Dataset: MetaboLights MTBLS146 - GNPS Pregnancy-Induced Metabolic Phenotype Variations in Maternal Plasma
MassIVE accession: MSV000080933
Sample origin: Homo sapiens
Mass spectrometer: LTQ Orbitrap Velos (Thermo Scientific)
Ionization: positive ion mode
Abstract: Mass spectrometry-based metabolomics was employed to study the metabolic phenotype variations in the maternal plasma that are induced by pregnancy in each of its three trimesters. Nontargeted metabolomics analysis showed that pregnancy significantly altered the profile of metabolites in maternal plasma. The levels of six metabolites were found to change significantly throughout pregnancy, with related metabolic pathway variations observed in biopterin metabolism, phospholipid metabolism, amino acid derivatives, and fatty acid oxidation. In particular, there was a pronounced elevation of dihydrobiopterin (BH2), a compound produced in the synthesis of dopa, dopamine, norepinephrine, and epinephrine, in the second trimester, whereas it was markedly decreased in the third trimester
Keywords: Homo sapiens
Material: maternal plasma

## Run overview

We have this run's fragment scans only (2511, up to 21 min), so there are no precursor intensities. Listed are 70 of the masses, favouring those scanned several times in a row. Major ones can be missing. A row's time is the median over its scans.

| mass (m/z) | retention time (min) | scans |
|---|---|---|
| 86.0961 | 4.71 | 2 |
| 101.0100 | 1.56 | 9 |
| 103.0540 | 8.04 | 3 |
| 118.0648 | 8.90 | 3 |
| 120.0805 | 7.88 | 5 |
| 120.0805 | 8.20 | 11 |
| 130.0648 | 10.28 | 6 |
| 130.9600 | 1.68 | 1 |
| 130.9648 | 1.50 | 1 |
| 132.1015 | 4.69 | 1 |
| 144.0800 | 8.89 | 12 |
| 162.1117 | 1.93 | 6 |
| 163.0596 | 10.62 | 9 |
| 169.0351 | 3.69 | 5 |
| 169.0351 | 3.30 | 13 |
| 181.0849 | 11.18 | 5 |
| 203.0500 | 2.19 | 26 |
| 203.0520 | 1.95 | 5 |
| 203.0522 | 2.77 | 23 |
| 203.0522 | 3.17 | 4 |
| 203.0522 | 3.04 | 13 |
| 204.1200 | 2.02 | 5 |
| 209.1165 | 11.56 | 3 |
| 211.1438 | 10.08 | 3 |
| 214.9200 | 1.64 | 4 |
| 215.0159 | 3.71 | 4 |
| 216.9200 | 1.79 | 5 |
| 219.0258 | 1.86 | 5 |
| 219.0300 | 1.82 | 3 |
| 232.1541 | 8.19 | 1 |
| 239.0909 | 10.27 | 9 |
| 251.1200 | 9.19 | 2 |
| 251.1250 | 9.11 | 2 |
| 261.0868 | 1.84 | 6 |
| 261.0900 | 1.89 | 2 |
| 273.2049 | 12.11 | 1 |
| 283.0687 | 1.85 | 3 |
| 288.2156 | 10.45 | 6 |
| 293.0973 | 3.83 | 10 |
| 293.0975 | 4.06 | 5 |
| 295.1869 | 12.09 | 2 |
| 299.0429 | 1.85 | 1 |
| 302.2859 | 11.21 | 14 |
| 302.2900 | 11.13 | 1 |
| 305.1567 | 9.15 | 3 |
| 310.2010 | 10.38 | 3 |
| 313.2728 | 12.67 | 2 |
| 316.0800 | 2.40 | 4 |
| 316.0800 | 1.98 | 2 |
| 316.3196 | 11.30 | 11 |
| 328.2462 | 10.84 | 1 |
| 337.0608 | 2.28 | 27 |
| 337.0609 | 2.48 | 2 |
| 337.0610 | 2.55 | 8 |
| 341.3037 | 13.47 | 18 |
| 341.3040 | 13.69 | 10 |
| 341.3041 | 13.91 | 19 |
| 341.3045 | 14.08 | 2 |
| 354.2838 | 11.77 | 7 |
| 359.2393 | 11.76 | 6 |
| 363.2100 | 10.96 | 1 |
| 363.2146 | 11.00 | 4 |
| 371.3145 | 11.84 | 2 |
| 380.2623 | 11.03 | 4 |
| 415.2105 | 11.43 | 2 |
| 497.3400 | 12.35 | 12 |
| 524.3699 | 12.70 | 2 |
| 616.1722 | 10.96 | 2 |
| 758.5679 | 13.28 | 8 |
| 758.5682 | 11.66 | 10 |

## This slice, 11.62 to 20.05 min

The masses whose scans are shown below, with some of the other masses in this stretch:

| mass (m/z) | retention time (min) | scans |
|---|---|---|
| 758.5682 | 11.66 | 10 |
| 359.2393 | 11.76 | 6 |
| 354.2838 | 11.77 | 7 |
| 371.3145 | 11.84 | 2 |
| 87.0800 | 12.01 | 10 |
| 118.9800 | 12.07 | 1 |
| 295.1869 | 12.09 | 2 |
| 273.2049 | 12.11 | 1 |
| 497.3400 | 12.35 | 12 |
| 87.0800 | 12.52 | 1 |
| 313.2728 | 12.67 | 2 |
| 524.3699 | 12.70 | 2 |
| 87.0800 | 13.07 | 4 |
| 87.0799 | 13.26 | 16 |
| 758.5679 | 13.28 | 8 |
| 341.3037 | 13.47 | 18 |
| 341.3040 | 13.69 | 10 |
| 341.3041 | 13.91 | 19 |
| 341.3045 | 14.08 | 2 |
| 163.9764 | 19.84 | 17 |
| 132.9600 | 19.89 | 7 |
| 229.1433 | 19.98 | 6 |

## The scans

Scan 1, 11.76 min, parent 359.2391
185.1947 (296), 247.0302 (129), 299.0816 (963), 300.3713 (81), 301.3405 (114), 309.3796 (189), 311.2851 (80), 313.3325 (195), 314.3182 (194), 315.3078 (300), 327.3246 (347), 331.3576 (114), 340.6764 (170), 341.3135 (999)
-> Reads as siloxane background ion. This scan alone may not settle the call. (p = 0.93)

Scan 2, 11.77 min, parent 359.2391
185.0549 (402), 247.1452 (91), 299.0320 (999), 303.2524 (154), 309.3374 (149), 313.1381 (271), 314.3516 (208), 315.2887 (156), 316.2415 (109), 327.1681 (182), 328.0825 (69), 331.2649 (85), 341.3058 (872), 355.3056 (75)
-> Reads as siloxane background ion. This scan alone may not settle the call. (p = 0.93)

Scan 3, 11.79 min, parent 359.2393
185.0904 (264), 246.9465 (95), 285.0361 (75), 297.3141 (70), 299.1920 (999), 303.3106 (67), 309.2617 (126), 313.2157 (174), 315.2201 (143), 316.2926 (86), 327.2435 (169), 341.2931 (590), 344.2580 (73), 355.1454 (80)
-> Reads as siloxane background ion. This scan alone may not settle the call. (p = 0.93)

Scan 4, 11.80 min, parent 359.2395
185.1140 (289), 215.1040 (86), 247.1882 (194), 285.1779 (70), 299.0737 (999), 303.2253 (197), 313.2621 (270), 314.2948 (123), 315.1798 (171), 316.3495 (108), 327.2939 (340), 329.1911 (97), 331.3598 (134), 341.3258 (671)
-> Reads as siloxane background ion. This scan alone may not settle the call. (p = 0.93)

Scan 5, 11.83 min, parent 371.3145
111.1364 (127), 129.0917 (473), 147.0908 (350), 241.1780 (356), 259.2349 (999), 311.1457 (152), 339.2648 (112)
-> Best ion formula, uncertain: C22H43O4+. This scan alone may not settle the call. Much of the strong signal is not assigned to this ion.

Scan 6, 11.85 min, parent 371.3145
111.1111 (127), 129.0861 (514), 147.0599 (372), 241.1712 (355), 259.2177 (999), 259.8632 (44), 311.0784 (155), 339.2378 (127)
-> Best ion formula, uncertain: C22H43O4+. This scan alone may not settle the call. Much of the strong signal is not assigned to this ion.

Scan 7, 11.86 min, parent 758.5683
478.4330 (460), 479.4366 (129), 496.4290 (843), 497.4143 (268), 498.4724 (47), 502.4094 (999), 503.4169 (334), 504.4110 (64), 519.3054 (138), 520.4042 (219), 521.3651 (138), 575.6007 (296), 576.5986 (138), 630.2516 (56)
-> Best ion formula, uncertain: C42H81NO8P+. This scan alone may not settle the call. (p = 0.72).
Annotated peaks:
- m/z 521.3651 C27H54O7P+
- m/z 519.3054 C26H48O8P+
- m/z 497.4143 C30H58O3P+

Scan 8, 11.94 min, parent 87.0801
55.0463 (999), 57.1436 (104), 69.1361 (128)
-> Best ion formula, uncertain: C5H11O+. This scan alone may not settle the call. Much of the strong signal is not assigned to this ion.

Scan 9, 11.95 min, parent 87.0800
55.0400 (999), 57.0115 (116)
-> Best ion formula, uncertain: C5H11O+. This scan alone may not settle the call. Much of the strong signal is not assigned to this ion.

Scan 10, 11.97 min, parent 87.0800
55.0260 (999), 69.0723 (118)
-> The ion is C5H11O+. This scan alone may not settle the call. Much of the strong signal is not assigned to this ion.

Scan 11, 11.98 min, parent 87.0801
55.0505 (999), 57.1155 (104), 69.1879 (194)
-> The ion is C5H11O+. This scan alone may not settle the call. Much of the strong signal is not assigned to this ion.

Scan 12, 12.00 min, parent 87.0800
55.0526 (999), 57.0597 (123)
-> The ion is C5H11O+. This scan alone may not settle the call. (p = 0.95).
Chance of each structure for C5H10O [M+H]+:
- Isovaleraldehyde, CC(C)CC=O, p=22%
- 2-methylbutanal, CCC(C)C=O, p=7%
- 2-Pentanone, CCCC(C)=O, p=5%
- 3-Pentanone, CCC(=O)CC, p=3%
- something else, p=63%
Annotated peaks:
- m/z 55.0526 C4H7+ (loss of CH4O)

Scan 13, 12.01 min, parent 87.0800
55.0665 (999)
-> The ion is C5H11O+. This scan alone may not settle the call. Much of the strong signal is not assigned to this ion.

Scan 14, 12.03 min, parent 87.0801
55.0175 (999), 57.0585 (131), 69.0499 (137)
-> Best ion formula, uncertain: C5H11O+. This scan alone may not settle the call. Much of the strong signal is not assigned to this ion.

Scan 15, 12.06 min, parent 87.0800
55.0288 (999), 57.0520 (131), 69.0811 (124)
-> Best ion formula, uncertain: C5H11O+. This scan alone may not settle the call. Much of the strong signal is not assigned to this ion.

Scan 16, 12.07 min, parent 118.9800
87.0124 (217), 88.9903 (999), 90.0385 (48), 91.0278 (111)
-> Reads as inorganic or metal-containing ion. This scan alone may not settle the call. (p = 0.78)

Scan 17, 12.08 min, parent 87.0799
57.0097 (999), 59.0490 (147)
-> The ion is C5H11O+. This scan alone may not settle the call. Much of the strong signal is not assigned to this ion.

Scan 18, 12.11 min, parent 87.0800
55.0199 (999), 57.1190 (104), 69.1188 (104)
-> Best ion formula, uncertain: C5H11O+. This scan alone may not settle the call. Much of the strong signal is not assigned to this ion.

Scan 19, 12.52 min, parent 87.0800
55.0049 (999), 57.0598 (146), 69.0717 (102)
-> Best ion formula, uncertain: C5H11O+. This scan alone may not settle the call. Much of the strong signal is not assigned to this ion.

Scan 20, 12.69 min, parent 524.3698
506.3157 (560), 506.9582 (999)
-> Best ion formula, uncertain: C26H55NO7P+. This scan alone may not settle the call. Much of the strong signal is not assigned to this ion.

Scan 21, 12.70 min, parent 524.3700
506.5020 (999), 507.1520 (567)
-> Best ion formula, uncertain: C26H55NO7P+. This scan alone may not settle the call. Much of the strong signal is not assigned to this ion.

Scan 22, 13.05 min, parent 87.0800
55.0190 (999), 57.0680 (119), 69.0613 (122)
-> Best ion formula, uncertain: C5H11O+. This scan alone may not settle the call. Much of the strong signal is not assigned to this ion.

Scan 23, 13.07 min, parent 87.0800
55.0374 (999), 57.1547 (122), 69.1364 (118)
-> Best ion formula, uncertain: C5H11O+. This scan alone may not settle the call. Much of the strong signal is not assigned to this ion.

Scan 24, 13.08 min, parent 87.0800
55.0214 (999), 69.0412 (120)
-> Best ion formula, uncertain: C5H11O+. This scan alone may not settle the call. Much of the strong signal is not assigned to this ion.

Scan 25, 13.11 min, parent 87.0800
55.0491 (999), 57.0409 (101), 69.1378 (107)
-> Best ion formula, uncertain: C5H11O+. This scan alone may not settle the call. Much of the strong signal is not assigned to this ion.

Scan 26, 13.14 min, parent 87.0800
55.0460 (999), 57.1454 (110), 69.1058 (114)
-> Best ion formula, uncertain: C5H11O+. This scan alone may not settle the call. Much of the strong signal is not assigned to this ion.

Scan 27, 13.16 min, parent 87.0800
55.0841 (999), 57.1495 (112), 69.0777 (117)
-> Best ion formula, uncertain: C5H11O+. This scan alone may not settle the call. Much of the strong signal is not assigned to this ion.

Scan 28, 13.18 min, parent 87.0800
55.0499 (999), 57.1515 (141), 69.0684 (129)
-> Best ion formula, uncertain: C5H11O+. This scan alone may not settle the call. Much of the strong signal is not assigned to this ion.

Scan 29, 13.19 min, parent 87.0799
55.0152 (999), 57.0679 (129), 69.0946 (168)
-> Best ion formula, uncertain: C5H11O+. This scan alone may not settle the call. Much of the strong signal is not assigned to this ion.

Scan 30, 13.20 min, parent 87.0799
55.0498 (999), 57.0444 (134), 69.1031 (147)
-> Best ion formula, uncertain: C5H11O+. This scan alone may not settle the call. Much of the strong signal is not assigned to this ion.

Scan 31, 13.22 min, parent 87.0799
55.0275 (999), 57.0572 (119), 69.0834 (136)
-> Best ion formula, uncertain: C5H11O+. This scan alone may not settle the call. Much of the strong signal is not assigned to this ion.

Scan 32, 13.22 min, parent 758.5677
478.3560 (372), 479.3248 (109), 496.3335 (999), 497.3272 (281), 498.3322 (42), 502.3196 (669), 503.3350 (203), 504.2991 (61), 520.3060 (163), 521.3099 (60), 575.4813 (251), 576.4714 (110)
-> Best ion formula, uncertain: C42H81NO8P+. This scan alone may not settle the call. (p = 0.55).
Annotated peaks:
- m/z 576.4714 C32H67NO5P+ (loss of C10H14O3)
- m/z 520.3060 C25H47NO8P+
- m/z 478.3560 C28H48NO5+

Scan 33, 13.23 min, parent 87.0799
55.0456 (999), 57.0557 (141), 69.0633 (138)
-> Best ion formula, uncertain: C5H11O+. This scan alone may not settle the call. Much of the strong signal is not assigned to this ion.

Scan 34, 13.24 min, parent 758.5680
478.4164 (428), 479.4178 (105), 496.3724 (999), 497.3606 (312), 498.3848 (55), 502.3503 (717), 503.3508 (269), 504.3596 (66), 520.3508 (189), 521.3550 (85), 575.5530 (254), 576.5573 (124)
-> Tentatively the lipid PC 34:2 (C42H80NO8P, [M+H]+). This scan alone may not settle the call. (p = 0.52).
Annotated peaks:
- m/z 575.5530 C35H76O3P+ (loss of C7H5NO5)
- m/z 502.3503 C23H53NO8P+
- m/z 497.3606 C25H54O7P+
- m/z 496.3724 C25H55NO6P+

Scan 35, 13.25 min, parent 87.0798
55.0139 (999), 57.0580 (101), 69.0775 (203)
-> Best ion formula, uncertain: C5H11O+. This scan alone may not settle the call. Much of the strong signal is not assigned to this ion.

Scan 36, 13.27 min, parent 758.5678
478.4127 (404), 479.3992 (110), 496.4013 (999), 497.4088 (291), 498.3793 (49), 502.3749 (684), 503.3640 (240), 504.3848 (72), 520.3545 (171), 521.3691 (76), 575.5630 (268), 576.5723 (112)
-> Tentatively the lipid PC 34:2 (C42H80NO8P, [M+H]+). This scan alone may not settle the call. (p = 0.54).
Annotated peaks:
- m/z 576.5723 C38H74NO2+ (loss of C4H7O6P)
- m/z 497.4088 C30H58O3P+
- m/z 496.4013 C29H54NO5+

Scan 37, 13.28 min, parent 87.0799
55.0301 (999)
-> The ion is C5H11O+. This scan alone may not settle the call. Much of the strong signal is not assigned to this ion.

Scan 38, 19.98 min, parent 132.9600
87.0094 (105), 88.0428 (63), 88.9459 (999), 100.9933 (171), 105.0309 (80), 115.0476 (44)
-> Reads as inorganic or metal-containing ion. This scan alone may not settle the call. (p = 0.78)

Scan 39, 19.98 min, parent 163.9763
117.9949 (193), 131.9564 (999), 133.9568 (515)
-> Reads as inorganic or metal-containing ion. This scan alone may not settle the call. (p = 0.75)

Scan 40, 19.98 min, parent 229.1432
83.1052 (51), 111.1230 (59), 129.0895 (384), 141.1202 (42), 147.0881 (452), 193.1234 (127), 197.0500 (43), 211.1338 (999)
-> Best ion formula, uncertain: C12H21O4+. (p = 0.57).
Annotated peaks:
- m/z 211.1338 C12H19O3+ (loss of H2O)
- m/z 193.1234 C12H17O2+ (loss of 2 H2O)
- m/z 129.0895 C7H13O2+ (loss of C5H8O2)

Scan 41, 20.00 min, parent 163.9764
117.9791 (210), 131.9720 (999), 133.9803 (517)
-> Reads as inorganic or metal-containing ion. This scan alone may not settle the call. (p = 0.68)

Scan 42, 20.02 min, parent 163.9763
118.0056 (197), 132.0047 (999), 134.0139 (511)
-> Reads as inorganic or metal-containing ion. This scan alone may not settle the call. (p = 0.78)

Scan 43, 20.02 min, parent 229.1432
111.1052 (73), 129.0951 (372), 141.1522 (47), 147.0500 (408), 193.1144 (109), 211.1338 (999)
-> Best ion formula, uncertain: C12H21O4+. This scan alone may not settle the call. (p = 0.67).
Annotated peaks:
- m/z 211.1338 C12H19O3+ (loss of H2O)

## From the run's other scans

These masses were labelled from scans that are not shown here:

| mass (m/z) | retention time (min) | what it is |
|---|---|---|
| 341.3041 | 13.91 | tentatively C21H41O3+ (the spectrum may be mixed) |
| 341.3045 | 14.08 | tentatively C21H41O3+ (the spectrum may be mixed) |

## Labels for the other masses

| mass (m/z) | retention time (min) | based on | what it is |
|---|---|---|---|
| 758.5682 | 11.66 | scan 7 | tentatively C42H81NO8P+ |
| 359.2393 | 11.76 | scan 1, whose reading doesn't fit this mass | unknown |
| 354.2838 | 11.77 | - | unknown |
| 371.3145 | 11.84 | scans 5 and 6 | tentatively C22H43O4+ (the spectrum may be mixed) |
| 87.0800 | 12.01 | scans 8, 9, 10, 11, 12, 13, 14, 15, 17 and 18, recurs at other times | tentatively C5H11O+ (the spectrum may be mixed) (perhaps background, or a peak's tail) |
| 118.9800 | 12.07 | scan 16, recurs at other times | probably an inorganic or metal-containing ion (perhaps background, or a peak's tail) |
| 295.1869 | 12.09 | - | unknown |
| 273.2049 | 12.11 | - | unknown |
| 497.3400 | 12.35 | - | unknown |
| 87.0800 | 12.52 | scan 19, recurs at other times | tentatively C5H11O+ (the spectrum may be mixed) (perhaps background, or a peak's tail) |
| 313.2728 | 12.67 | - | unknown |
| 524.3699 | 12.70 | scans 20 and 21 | tentatively C26H55NO7P+ (the spectrum may be mixed) |
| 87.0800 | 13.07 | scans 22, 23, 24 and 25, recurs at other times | tentatively C5H11O+ (the spectrum may be mixed) (perhaps background, or a peak's tail) |
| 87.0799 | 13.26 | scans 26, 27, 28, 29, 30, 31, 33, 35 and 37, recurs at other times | tentatively C5H11O+ (the spectrum may be mixed) (perhaps background, or a peak's tail) |
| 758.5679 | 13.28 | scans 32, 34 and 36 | tentatively PC 34:2, C42H80NO8P [M+H]+ |
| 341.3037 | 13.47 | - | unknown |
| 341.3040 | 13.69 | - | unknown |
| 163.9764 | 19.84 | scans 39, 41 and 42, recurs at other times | probably an inorganic or metal-containing ion (perhaps background, or a peak's tail) |
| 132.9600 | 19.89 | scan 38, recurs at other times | probably an inorganic or metal-containing ion (perhaps background, or a peak's tail) |
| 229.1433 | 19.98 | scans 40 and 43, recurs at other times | tentatively C12H21O4+ (perhaps background, or a peak's tail) |